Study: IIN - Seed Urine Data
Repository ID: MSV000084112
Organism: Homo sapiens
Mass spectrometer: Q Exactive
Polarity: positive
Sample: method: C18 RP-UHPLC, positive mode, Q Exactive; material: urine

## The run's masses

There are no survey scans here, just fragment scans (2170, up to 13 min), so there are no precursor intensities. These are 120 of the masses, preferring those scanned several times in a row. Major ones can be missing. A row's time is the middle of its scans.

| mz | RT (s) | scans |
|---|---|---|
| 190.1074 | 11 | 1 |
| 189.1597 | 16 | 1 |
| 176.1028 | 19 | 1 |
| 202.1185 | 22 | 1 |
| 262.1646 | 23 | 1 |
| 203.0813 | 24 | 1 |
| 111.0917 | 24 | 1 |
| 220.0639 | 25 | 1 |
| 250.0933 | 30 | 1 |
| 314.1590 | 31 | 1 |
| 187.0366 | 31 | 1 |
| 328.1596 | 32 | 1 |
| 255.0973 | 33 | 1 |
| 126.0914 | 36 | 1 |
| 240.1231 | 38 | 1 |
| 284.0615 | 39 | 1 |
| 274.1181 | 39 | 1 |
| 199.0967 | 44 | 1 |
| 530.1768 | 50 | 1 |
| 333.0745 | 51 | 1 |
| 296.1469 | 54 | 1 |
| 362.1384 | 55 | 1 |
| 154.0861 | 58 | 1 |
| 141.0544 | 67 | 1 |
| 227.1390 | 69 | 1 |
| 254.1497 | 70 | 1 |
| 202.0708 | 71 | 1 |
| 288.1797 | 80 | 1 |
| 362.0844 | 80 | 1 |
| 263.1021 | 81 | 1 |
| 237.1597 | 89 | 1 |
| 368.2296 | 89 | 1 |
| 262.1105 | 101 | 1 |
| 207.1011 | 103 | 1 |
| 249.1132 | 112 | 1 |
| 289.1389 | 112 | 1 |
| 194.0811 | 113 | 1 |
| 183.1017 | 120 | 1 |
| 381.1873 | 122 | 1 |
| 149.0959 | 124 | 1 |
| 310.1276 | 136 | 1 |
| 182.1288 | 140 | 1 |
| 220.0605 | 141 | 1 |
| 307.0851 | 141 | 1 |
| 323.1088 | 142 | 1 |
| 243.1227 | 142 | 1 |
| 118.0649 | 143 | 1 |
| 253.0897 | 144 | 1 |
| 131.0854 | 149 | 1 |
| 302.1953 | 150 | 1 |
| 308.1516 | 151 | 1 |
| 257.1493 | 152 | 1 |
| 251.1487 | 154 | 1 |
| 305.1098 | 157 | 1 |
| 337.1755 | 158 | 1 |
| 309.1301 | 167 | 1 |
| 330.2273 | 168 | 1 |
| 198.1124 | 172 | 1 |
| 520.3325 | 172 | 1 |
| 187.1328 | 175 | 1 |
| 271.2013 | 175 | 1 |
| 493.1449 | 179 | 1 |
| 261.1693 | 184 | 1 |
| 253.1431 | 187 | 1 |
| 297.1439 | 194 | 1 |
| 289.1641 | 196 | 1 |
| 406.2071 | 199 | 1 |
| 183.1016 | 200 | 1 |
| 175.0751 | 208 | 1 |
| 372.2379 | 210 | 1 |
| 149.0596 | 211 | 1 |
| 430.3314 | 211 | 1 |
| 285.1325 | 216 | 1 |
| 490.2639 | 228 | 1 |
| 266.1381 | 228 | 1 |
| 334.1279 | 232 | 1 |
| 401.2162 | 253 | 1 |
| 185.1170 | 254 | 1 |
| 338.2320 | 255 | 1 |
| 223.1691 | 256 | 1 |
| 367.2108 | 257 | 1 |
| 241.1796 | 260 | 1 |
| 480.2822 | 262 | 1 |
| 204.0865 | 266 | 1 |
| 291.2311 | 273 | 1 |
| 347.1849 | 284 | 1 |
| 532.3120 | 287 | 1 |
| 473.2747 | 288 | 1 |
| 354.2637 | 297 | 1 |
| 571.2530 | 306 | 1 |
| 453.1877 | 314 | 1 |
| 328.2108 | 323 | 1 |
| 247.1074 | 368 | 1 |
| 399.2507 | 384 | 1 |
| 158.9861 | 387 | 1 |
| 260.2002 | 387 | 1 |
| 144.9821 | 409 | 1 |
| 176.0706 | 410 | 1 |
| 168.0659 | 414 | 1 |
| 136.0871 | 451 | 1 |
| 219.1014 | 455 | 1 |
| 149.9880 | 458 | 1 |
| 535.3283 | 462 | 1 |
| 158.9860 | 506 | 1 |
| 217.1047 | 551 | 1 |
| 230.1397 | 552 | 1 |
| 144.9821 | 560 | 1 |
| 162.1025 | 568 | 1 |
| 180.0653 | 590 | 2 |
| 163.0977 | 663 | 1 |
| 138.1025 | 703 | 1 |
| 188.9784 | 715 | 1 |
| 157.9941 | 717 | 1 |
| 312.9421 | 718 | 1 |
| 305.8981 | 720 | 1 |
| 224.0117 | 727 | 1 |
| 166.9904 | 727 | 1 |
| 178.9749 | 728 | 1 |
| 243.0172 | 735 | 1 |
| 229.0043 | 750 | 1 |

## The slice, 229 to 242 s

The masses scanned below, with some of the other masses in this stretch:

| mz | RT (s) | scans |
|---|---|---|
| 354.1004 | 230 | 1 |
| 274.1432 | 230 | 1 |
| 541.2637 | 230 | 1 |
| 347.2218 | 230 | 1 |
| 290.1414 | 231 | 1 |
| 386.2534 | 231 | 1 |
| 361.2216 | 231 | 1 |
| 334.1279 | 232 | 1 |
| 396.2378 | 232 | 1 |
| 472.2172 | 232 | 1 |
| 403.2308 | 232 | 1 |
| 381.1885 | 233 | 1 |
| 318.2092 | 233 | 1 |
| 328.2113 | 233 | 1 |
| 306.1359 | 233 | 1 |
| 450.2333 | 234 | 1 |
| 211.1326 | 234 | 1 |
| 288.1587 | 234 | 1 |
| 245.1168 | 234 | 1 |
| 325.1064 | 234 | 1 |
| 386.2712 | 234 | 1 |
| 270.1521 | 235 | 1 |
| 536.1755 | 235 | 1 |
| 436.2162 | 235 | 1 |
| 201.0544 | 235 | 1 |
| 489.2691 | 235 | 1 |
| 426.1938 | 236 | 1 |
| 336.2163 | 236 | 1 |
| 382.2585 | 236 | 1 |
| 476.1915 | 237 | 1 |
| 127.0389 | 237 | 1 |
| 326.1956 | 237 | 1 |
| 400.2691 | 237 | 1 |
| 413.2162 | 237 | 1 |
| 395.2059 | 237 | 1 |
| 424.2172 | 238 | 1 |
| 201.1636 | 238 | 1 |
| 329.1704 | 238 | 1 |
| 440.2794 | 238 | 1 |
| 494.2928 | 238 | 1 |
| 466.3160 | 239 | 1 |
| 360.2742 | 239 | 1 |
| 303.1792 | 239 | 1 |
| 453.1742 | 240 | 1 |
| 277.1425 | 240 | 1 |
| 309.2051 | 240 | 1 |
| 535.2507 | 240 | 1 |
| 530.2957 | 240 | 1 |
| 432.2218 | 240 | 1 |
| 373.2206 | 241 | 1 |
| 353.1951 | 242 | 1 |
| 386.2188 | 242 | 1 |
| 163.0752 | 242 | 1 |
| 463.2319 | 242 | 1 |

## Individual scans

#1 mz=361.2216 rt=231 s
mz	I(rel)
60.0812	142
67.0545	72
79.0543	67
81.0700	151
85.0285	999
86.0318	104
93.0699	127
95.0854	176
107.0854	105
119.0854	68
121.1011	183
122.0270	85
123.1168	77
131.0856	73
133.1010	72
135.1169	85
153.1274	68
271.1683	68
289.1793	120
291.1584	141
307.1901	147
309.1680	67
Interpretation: Ion C18H33O7+, likely [M+H]+ of C18H32O7; structure open. Confidence 0.78.
Peaks:
m/z 67.0545 C5H7+
m/z 79.0543 C6H7+
m/z 81.0700 C6H9+
m/z 85.0285 C4H5O2+
m/z 93.0699 C7H9+
m/z 95.0854 C7H11+
m/z 107.0854 C8H11+
m/z 119.0854 C9H11+
m/z 121.1011 C9H13+
m/z 123.1168 C9H15+
m/z 131.0856 C10H11+
m/z 133.1010 C10H13+
m/z 135.1169 C10H15+
m/z 153.1274 C10H17O+
m/z 271.1683 C18H23O2+
m/z 289.1793 C18H25O3+
m/z 291.1584 C17H23O4+
m/z 307.1901 C18H27O4+ (loss of 3 H2O)
m/z 309.1680 C17H25O5+

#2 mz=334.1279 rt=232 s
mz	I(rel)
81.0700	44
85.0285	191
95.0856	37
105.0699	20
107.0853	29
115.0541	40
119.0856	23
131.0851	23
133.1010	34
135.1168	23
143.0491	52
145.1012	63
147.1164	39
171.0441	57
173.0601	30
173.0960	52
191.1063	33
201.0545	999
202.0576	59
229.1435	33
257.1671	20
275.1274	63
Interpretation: The ion is C17H20NO6+. Confidence 0.98.
Peaks:
m/z 81.0700 C6H9+
m/z 85.0285 C4H5O2+
m/z 143.0491 C10H7O+ (loss of C7H13NO5)
m/z 145.1012 C11H13+ (loss of C6H7NO6)
m/z 171.0441 C11H7O2+ (loss of C6H13NO4)
m/z 173.0960 C12H13O+ (loss of C5H7NO5)
m/z 201.0545 C12H9O3+ (loss of C5H11NO3)
m/z 275.1274 C16H19O4+ (loss of CHNO2)

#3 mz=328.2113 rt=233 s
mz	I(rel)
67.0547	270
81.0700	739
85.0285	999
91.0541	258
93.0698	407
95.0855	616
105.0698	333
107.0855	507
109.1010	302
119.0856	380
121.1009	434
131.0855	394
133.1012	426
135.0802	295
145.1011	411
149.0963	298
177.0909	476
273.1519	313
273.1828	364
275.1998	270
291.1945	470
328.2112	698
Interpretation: Best ion formula, uncertain: C17H30NO5+. Confidence 0.58.
Peaks:
m/z 67.0547 C5H7+
m/z 81.0700 C6H9+
m/z 85.0285 C4H5O2+
m/z 91.0541 C7H7+
m/z 93.0698 C7H9+
m/z 95.0855 C7H11+
m/z 105.0698 C8H9+
m/z 107.0855 C8H11+
m/z 109.1010 C8H13+
m/z 119.0856 C9H11+
m/z 121.1009 C9H13+
m/z 131.0855 C10H11+
m/z 133.1012 C10H13+ (loss of C7H17NO5)
m/z 135.0802 C9H11O+ (loss of C8H19NO4)
m/z 145.1011 C11H13+
m/z 149.0963 C10H13O+ (loss of C7H17NO4)
m/z 177.0909 C11H13O2+
m/z 328.2112 precursor

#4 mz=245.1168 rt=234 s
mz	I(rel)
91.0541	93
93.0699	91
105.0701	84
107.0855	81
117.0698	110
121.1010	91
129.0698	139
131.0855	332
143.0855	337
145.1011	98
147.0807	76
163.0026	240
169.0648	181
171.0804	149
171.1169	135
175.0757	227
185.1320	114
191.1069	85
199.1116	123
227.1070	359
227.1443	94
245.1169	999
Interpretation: The ion is C15H17O3+. Confidence 1.00.
Peaks:
m/z 91.0541 C7H7+ (loss of C8H10O3)
m/z 93.0699 C7H9+ (loss of C8H8O3)
m/z 105.0701 C8H9+ (loss of C7H8O3)
m/z 107.0855 C8H11+ (loss of C7H6O3)
m/z 117.0698 C9H9+ (loss of C6H8O3)
m/z 121.1010 C9H13+ (loss of C6H4O3)
m/z 129.0698 C10H9+ (loss of C5H8O3)
m/z 131.0855 C10H11+ (loss of C5H6O3)
m/z 143.0855 C11H11+ (loss of C4H6O3)
m/z 145.1011 C11H13+ (loss of C4H4O3)
m/z 147.0807 C10H11O+ (loss of C5H6O2)
m/z 169.0648 C12H9O+ (loss of C3H8O2)
m/z 171.0804 C12H11O+ (loss of C3H6O2)
m/z 171.1169 C13H15+ (loss of C2H2O3)
m/z 175.0757 C11H11O2+ (loss of C4H6O)
m/z 191.1069 C12H15O2+ (loss of C3H2O)
m/z 199.1116 C14H15O+ (loss of CH2O2)
m/z 227.1070 C15H15O2+ (loss of H2O)
m/z 245.1169 precursor

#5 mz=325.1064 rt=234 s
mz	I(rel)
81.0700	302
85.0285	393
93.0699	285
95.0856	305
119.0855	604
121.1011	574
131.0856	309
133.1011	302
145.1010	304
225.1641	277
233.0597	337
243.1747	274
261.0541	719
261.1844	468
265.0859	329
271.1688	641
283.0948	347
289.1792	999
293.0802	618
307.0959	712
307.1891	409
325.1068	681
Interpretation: Best ion formula, uncertain: C19H17O5+. Confidence 0.77.
Peaks:
m/z 81.0700 C6H9+
m/z 85.0285 C4H5O2+
m/z 93.0699 C7H9+
m/z 95.0856 C7H11+
m/z 119.0855 C9H11+
m/z 131.0856 C10H11+ (loss of C9H6O5)
m/z 145.1010 C11H13+ (loss of C8H4O5)
m/z 233.0597 C16H9O2+ (loss of C3H8O3)
m/z 261.0541 C17H9O3+
m/z 265.0859 C17H13O3+ (loss of C2H4O2)
m/z 293.0802 C18H13O4+ (loss of CH4O)
m/z 307.0959 C19H15O4+ (loss of H2O)
m/z 325.1068 precursor

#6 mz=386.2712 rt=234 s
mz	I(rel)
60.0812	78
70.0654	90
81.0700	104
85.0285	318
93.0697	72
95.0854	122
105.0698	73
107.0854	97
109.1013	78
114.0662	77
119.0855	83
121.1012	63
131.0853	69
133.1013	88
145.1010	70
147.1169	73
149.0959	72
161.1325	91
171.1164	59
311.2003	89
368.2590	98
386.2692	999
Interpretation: Best ion formula, uncertain: C24H36NO3+. A better scan would help confirm this. Confidence 0.71.
Peaks:
m/z 60.0812 C3H10N+
m/z 70.0654 C4H8N+
m/z 81.0700 C6H9+
m/z 85.0285 C4H5O2+
m/z 93.0697 C7H9+
m/z 95.0854 C7H11+
m/z 105.0698 C8H9+
m/z 107.0854 C8H11+
m/z 109.1013 C8H13+
m/z 119.0855 C9H11+
m/z 121.1012 C9H13+
m/z 131.0853 C10H11+
m/z 133.1013 C10H13+
m/z 145.1010 C11H13+
m/z 147.1169 C11H15+
m/z 149.0959 C10H13O+
m/z 161.1325 C12H17+
m/z 171.1164 C13H15+
m/z 311.2003 C21H27O2+ (loss of C3H9NO)
m/z 368.2590 C24H34NO2+ (loss of H2O)
m/z 386.2692 precursor

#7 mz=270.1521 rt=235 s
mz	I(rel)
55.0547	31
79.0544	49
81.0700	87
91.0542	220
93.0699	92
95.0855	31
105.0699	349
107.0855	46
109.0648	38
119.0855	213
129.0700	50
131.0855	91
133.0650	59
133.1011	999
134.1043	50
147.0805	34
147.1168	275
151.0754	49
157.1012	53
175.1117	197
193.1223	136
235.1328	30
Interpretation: Best ion formula, uncertain: C14H24NO2S+. This ion alone may not settle the call. Confidence 0.83.
Peaks:
m/z 79.0544 C6H7+ (loss of C8H17NO2S)
m/z 81.0700 C6H9+ (loss of C8H15NO2S)
m/z 91.0542 C7H7+ (loss of C7H17NO2S)
m/z 93.0699 C7H9+ (loss of C7H15NO2S)
m/z 105.0699 C8H9+ (loss of C6H15NO2S)
m/z 107.0855 C8H11+ (loss of C6H13NO2S)
m/z 119.0855 C9H11+ (loss of C5H13NO2S)
m/z 129.0700 C10H9+
m/z 131.0855 C10H11+
m/z 133.0650 C9H9O+
m/z 133.1011 C10H13+ (loss of C4H11NO2S)
m/z 147.1168 C11H15+ (loss of C3H9NO2S)
m/z 151.0754 C9H11O2+ (loss of C5H13NS)
m/z 157.1012 C12H13+
m/z 175.1117 C12H15O+
m/z 193.1223 C12H17O2+ (loss of C2H7NS)

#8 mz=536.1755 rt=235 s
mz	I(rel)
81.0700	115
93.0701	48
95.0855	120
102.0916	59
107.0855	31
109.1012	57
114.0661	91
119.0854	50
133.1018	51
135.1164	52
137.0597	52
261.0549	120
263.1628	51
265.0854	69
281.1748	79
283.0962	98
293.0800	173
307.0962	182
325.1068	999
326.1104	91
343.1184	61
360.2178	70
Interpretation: Ion C25H30NO12+, likely [M+NH4]+ of C25H26O12; structure open. Confidence 0.99.
Peaks:
m/z 81.0700 C6H9+
m/z 93.0701 C7H9+
m/z 95.0855 C7H11+
m/z 109.1012 C8H13+
m/z 119.0854 C9H11+
m/z 133.1018 C10H13+
m/z 135.1164 C10H15+
m/z 137.0597 C8H9O2+
m/z 261.0549 C17H9O3+
m/z 263.1628 C16H23O3+
m/z 265.0854 C17H13O3+
m/z 281.1748 C16H25O4+
m/z 283.0962 C17H15O4+
m/z 293.0800 C18H13O4+
m/z 307.0962 C19H15O4+
m/z 325.1068 C19H17O5+
m/z 343.1184 C19H19O6+ (loss of C6H11NO6)

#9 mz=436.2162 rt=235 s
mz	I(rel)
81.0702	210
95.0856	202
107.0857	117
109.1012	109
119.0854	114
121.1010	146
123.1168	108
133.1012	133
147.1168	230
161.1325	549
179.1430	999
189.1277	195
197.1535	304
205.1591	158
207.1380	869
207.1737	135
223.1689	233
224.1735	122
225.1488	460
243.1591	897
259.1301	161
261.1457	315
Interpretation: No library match. Formula: undetermined. Small ions: 161.1325 C12H17+, 147.1168 C11H15+, 133.1012 C10H13+, 123.1168 C9H15+, 121.1010 C9H13+, 119.0854 C9H11+, 109.1012 C8H13+, 107.0857 C8H11+, 95.0856 C7H11+, 81.0702 C6H9+.

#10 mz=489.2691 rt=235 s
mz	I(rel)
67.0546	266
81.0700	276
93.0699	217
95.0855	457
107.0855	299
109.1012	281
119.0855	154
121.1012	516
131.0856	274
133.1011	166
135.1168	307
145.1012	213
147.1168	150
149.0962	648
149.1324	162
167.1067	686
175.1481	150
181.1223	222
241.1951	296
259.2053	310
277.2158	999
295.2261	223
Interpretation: Ion C24H41O10+, likely [M+H]+ of C24H40O10; structure open. Confidence 0.80.
Peaks:
m/z 67.0546 C5H7+
m/z 81.0700 C6H9+
m/z 93.0699 C7H9+
m/z 95.0855 C7H11+
m/z 107.0855 C8H11+
m/z 109.1012 C8H13+
m/z 119.0855 C9H11+
m/z 121.1012 C9H13+
m/z 131.0856 C10H11+
m/z 133.1011 C10H13+
m/z 135.1168 C10H15+
m/z 145.1012 C11H13+
m/z 147.1168 C11H15+
m/z 149.0962 C10H13O+
m/z 149.1324 C11H17+
m/z 167.1067 C10H15O2+
m/z 175.1481 C13H19+
m/z 181.1223 C11H17O2+
m/z 241.1951 C18H25+
m/z 259.2053 C18H27O+
m/z 277.2158 C18H29O2+
m/z 295.2261 C18H31O3+ (loss of C6H10O7)

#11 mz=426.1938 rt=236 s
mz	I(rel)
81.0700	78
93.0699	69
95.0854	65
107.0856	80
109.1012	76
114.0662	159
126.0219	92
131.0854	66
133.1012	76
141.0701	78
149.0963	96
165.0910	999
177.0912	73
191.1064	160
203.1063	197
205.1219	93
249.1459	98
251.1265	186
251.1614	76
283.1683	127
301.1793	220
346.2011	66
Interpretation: The ion is C21H32NO6S+. Confidence 0.90.
Peaks:
m/z 81.0700 C6H9+
m/z 93.0699 C7H9+
m/z 95.0854 C7H11+
m/z 107.0856 C8H11+
m/z 109.1012 C8H13+
m/z 126.0219 C2H8NO3S+
m/z 131.0854 C10H11+
m/z 133.1012 C10H13+
m/z 141.0701 C11H9+
m/z 149.0963 C10H13O+
m/z 165.0910 C10H13O2+
m/z 177.0912 C11H13O2+
m/z 191.1064 C12H15O2+
m/z 203.1063 C13H15O2+
m/z 205.1219 C13H17O2+
m/z 251.1265 C14H19O4+ (loss of C7H13NO2S)
m/z 283.1683 C19H23O2+
m/z 301.1793 C19H25O3+ (loss of C2H7NO3S)
m/z 346.2011 C20H28NO4+ (loss of CH4O2S)

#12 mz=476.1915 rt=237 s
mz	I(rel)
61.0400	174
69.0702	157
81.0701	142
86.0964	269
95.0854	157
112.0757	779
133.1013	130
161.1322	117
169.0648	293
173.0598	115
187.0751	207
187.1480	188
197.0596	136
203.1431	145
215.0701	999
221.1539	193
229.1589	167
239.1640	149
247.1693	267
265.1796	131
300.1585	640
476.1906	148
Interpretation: Ion C24H30NO9+, likely [M+H]+ of C24H29NO9; structure open. Confidence 0.77.
Peaks:
m/z 69.0702 C5H9+
m/z 81.0701 C6H9+
m/z 86.0964 C5H12N+
m/z 95.0854 C7H11+
m/z 112.0757 C6H10NO+
m/z 133.1013 C10H13+
m/z 161.1322 C12H17+
m/z 169.0648 C12H9O+
m/z 173.0598 C11H9O2+
m/z 187.0751 C12H11O2+
m/z 187.1480 C14H19+
m/z 197.0596 C13H9O2+
m/z 203.1431 C14H19O+
m/z 215.0701 C13H11O3+
m/z 221.1539 C14H21O2+
m/z 229.1589 C16H21O+
m/z 239.1640 C14H23O3+
m/z 247.1693 C16H23O2+
m/z 265.1796 C16H25O3+
m/z 300.1585 C18H22NO3+ (loss of C6H8O6)
m/z 476.1906 precursor

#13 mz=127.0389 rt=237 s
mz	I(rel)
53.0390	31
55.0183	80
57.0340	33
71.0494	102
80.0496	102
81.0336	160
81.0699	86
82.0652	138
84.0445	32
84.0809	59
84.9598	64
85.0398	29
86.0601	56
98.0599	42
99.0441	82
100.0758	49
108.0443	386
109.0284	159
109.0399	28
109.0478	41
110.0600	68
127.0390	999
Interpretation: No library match. Formula: undetermined. Neutral losses: H2O to 109.0284, CO to 99.0441, CH2O2 to 81.0336. Small ions: 99.0441 C5H7O2+, 85.0398 C3H5N2O+, 81.0336 C5H5O+, 71.0494 C4H7O+, 57.0340 C3H5O+, 55.0183 C3H3O+, 53.0390 C4H5+.

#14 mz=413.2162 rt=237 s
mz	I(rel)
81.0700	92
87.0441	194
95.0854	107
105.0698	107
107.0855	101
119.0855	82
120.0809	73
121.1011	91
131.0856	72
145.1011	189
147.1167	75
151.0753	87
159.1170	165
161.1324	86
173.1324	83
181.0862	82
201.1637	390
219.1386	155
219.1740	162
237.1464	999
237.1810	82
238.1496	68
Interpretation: Ion C21H33O8+, likely [M+H]+ of C21H32O8; structure open. Confidence 0.76.
Peaks:
m/z 81.0700 C6H9+
m/z 87.0441 C4H7O2+
m/z 95.0854 C7H11+
m/z 105.0698 C8H9+
m/z 107.0855 C8H11+
m/z 119.0855 C9H11+
m/z 121.1011 C9H13+
m/z 131.0856 C10H11+
m/z 145.1011 C11H13+
m/z 147.1167 C11H15+
m/z 151.0753 C9H11O2+
m/z 159.1170 C12H15+
m/z 161.1324 C12H17+
m/z 173.1324 C13H17+
m/z 181.0862 C10H13O3+
m/z 201.1637 C15H21+
m/z 219.1386 C14H19O2+ (loss of C7H14O6)
m/z 219.1740 C15H23O+ (loss of C6H10O7)

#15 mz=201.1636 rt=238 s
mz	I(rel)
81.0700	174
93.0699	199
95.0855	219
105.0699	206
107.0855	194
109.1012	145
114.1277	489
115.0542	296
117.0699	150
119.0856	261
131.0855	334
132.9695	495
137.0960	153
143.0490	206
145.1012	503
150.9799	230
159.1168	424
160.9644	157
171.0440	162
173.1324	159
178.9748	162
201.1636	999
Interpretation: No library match. Formula: undetermined. Neutral losses: C2H4 to 173.1324, C3H6 to 159.1168, C4H8 to 145.1012. Small ions: 173.1324 C13H17+, 159.1168 C12H15+, 145.1012 C11H13+, 131.0855 C10H11+, 119.0856 C9H11+, 117.0699 C9H9+, 115.0542 C9H7+, 109.1012 C8H13+, 107.0855 C8H11+, 105.0699 C8H9+, 95.0855 C7H11+, 93.0699 C7H9+, 81.0700 C6H9+.

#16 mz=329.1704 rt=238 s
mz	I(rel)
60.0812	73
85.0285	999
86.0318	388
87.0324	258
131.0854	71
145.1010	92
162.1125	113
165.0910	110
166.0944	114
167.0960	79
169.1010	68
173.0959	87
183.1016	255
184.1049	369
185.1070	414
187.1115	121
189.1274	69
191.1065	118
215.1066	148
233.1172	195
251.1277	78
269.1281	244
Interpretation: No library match. Formula: undetermined. Small ions: 145.1010 C11H13+, 131.0854 C10H11+, 85.0285 C4H5O2+, 60.0812 C3H10N+.

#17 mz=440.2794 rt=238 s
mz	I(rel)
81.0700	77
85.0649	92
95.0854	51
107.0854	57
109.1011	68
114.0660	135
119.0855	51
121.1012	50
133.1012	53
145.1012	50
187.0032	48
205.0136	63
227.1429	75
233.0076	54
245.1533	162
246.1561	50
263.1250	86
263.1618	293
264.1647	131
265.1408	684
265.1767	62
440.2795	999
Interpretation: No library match. Formula: undetermined. Small ions: 145.1012 C11H13+, 133.1012 C10H13+, 121.1012 C9H13+, 119.0855 C9H11+, 114.0660 C4H8N3O+, 109.1011 C8H13+, 107.0854 C8H11+, 95.0854 C7H11+, 85.0649 C5H9O+, 81.0700 C6H9+.

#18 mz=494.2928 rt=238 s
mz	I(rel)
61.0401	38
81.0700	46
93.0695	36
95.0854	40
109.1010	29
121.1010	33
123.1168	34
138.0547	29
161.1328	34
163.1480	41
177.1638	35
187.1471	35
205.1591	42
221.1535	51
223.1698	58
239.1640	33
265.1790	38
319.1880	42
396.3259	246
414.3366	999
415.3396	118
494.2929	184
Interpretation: Best ion formula, uncertain: C27H44NO5S+. Confidence 0.78.
Peaks:
m/z 81.0700 C6H9+
m/z 163.1480 C12H19+
m/z 205.1591 C14H21O+
m/z 221.1535 C14H21O2+
m/z 223.1698 C14H23O2+
m/z 396.3259 C27H42NO+ (loss of H2O4S)
m/z 414.3366 C27H44NO2+ (loss of SO3)
m/z 494.2929 precursor

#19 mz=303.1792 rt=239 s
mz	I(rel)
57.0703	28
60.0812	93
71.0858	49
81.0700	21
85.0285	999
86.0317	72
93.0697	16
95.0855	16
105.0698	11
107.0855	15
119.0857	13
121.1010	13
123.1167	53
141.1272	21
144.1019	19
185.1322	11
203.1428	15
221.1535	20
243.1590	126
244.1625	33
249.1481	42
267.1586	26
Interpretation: Best ion formula, uncertain: C15H27O6+. This ion alone may not settle the call. Confidence 0.57.
Peaks:
m/z 71.0858 C5H11+
m/z 85.0285 C4H5O2+
m/z 123.1167 C9H15+ (loss of C6H12O6)
m/z 243.1590 C13H23O4+ (loss of C2H4O2)
m/z 249.1481 C15H21O3+ (loss of 3 H2O)

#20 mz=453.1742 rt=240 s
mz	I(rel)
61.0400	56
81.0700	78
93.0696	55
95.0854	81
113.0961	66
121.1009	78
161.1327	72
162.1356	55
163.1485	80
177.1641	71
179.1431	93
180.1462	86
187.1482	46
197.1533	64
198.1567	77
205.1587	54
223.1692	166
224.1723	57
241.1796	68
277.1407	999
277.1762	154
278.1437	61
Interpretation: Best ion formula, uncertain: C22H29O10+. A better scan would help confirm this.

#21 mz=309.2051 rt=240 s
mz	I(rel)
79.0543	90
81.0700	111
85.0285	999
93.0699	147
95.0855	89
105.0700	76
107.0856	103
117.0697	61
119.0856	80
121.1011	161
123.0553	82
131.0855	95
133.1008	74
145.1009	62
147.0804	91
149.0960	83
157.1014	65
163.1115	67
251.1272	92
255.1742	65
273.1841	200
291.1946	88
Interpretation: The ion is C18H29O4+. Confidence 0.98.
Peaks:
m/z 79.0543 C6H7+
m/z 81.0700 C6H9+
m/z 85.0285 C4H5O2+
m/z 93.0699 C7H9+
m/z 95.0855 C7H11+
m/z 105.0700 C8H9+
m/z 107.0856 C8H11+
m/z 117.0697 C9H9+ (loss of C9H20O4)
m/z 119.0856 C9H11+ (loss of C9H18O4)
m/z 121.1011 C9H13+ (loss of C9H16O4)
m/z 131.0855 C10H11+ (loss of C8H18O4)
m/z 133.1008 C10H13+ (loss of C8H16O4)
m/z 145.1009 C11H13+ (loss of C7H16O4)
m/z 147.0804 C10H11O+ (loss of C8H18O3)
m/z 149.0960 C10H13O+ (loss of C8H16O3)
m/z 157.1014 C12H13+
m/z 163.1115 C11H15O+ (loss of C7H14O3)
m/z 251.1272 C14H19O4+ (loss of C4H10)
m/z 255.1742 C18H23O+ (loss of 3 H2O)
m/z 273.1841 C18H25O2+ (loss of 2 H2O)
m/z 291.1946 C18H27O3+ (loss of H2O)

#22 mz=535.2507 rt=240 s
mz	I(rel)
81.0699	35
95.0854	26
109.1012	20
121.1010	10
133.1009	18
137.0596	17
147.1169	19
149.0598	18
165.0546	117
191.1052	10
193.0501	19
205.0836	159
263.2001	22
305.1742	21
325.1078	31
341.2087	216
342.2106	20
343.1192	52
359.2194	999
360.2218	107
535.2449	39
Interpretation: Ion C26H40NaO10+, likely [M+Na]+ of C26H40O10; structure open. Confidence 0.97.
Peaks:
m/z 165.0546 C9H9O3+
m/z 205.0836 C10H14NaO3+
m/z 341.2087 C20H30NaO3+ (loss of C6H10O7)
m/z 359.2194 C20H32NaO4+ (loss of C6H8O6)

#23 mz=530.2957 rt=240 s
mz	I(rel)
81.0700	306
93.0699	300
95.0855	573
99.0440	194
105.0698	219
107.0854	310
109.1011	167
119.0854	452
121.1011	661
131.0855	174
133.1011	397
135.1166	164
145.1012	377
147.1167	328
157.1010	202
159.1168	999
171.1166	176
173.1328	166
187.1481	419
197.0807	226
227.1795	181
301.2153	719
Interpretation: Elutes with scan 22, and together they fit one molecule, C26H40O10, as [M+Na]+ there and [M+NH4]+ here. That would make the ion C26H44NO10+.
Peaks:
m/z 81.0700 C6H9+
m/z 93.0699 C7H9+
m/z 95.0855 C7H11+
m/z 99.0440 C5H7O2+
m/z 105.0698 C8H9+
m/z 107.0854 C8H11+
m/z 109.1011 C8H13+
m/z 119.0854 C9H11+
m/z 121.1011 C9H13+
m/z 131.0855 C10H11+
m/z 133.1011 C10H13+
m/z 135.1166 C10H15+
m/z 145.1012 C11H13+
m/z 147.1167 C11H15+
m/z 157.1010 C12H13+
m/z 159.1168 C12H15+
m/z 171.1166 C13H15+
m/z 173.1328 C13H17+
m/z 187.1481 C14H19+
m/z 197.0807 C10H13O4+
m/z 227.1795 C17H23+
m/z 301.2153 C20H29O2+

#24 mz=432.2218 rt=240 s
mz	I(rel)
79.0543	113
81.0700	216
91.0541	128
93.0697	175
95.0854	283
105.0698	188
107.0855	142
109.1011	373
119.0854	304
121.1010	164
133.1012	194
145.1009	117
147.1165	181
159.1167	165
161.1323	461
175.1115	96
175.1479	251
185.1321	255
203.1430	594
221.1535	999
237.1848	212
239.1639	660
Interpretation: Ion C20H34NO9+, likely [M+NH4]+ of C20H30O9; structure open. Confidence 0.81.
Peaks:
m/z 79.0543 C6H7+
m/z 81.0700 C6H9+
m/z 91.0541 C7H7+
m/z 93.0697 C7H9+
m/z 95.0854 C7H11+
m/z 105.0698 C8H9+
m/z 107.0855 C8H11+
m/z 109.1011 C8H13+
m/z 119.0854 C9H11+
m/z 121.1010 C9H13+
m/z 133.1012 C10H13+
m/z 145.1009 C11H13+
m/z 147.1165 C11H15+
m/z 159.1167 C12H15+
m/z 161.1323 C12H17+
m/z 175.1115 C12H15O+
m/z 175.1479 C13H19+
m/z 185.1321 C14H17+
m/z 203.1430 C14H19O+
m/z 221.1535 C14H21O2+
m/z 237.1848 C15H25O2+ (loss of C5H9NO7)
m/z 239.1639 C14H23O3+ (loss of C6H11NO6)

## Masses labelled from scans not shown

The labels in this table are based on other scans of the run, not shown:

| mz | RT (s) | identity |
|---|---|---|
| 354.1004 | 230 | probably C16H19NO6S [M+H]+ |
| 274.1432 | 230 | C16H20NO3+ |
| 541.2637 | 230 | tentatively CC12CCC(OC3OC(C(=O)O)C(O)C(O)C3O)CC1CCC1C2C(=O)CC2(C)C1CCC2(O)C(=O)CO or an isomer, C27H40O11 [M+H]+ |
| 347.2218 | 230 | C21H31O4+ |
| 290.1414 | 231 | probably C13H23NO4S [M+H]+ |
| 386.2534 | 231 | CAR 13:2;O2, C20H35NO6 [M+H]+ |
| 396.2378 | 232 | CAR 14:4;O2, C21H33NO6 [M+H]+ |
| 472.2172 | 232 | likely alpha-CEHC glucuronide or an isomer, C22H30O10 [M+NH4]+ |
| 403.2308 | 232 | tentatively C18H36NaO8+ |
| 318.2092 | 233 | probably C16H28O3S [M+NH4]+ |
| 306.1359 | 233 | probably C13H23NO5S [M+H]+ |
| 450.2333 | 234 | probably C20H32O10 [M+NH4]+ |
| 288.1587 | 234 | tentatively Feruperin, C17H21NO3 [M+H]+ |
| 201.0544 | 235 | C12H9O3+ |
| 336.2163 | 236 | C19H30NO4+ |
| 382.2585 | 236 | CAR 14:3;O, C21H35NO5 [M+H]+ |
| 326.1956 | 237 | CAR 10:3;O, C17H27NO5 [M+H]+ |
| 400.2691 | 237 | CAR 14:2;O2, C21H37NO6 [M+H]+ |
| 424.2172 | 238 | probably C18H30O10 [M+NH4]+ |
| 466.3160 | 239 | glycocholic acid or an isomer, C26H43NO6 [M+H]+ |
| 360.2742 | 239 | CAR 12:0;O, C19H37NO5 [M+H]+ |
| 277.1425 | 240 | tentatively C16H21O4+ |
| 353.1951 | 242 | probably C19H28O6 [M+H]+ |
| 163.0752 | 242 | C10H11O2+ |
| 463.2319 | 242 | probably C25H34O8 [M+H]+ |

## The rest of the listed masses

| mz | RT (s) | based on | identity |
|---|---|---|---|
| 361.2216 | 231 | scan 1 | probably C18H32O7 [M+H]+ |
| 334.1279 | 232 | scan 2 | C17H20NO6+ |
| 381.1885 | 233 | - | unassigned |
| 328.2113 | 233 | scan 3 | tentatively C17H30NO5+ |
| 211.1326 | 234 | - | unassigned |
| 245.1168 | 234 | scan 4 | C15H17O3+ |
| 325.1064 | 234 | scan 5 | tentatively C19H17O5+ |
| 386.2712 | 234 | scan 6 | tentatively C24H36NO3+ |
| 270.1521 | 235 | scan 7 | tentatively C14H24NO2S+ |
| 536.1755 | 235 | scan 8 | probably C25H26O12 [M+NH4]+ |
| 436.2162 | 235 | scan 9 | unassigned |
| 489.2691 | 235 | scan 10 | probably C24H40O10 [M+H]+ |
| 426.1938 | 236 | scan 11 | C21H32NO6S+ |
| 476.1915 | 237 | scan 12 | probably C24H29NO9 [M+H]+ |
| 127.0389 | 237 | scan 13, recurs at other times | unassigned (perhaps background, or a peak's tail) |
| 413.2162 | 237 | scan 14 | probably C21H32O8 [M+H]+ |
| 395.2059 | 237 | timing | probably [M+H-H2O]+ of the molecule that gives 413.2162 (C21H32O8) |
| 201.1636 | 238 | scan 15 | unassigned |
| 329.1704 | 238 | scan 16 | unassigned |
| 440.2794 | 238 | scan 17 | unassigned |
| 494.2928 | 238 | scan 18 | tentatively C27H44NO5S+ |
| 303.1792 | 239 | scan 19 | tentatively C15H27O6+ |
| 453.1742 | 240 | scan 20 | tentatively C22H29O10+ |
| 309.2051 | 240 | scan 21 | C18H29O4+ |
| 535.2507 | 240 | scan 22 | probably C26H40O10 [M+Na]+ |
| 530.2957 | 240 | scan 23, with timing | probably [M+NH4]+ of the molecule that gives 535.2507 (C26H40O10) |
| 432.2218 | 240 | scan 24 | probably C20H30O9 [M+NH4]+ |
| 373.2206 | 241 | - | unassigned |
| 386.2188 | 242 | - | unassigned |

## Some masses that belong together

- At 237 s, 2 masses probably come from one molecule, C21H32O8: 413.2162 [M+H]+ and 395.2059 [M+H-H2O]+.
- At 240 s, 2 masses probably come from one molecule, C26H40O10: 535.2507 [M+Na]+ and 530.2957 [M+NH4]+.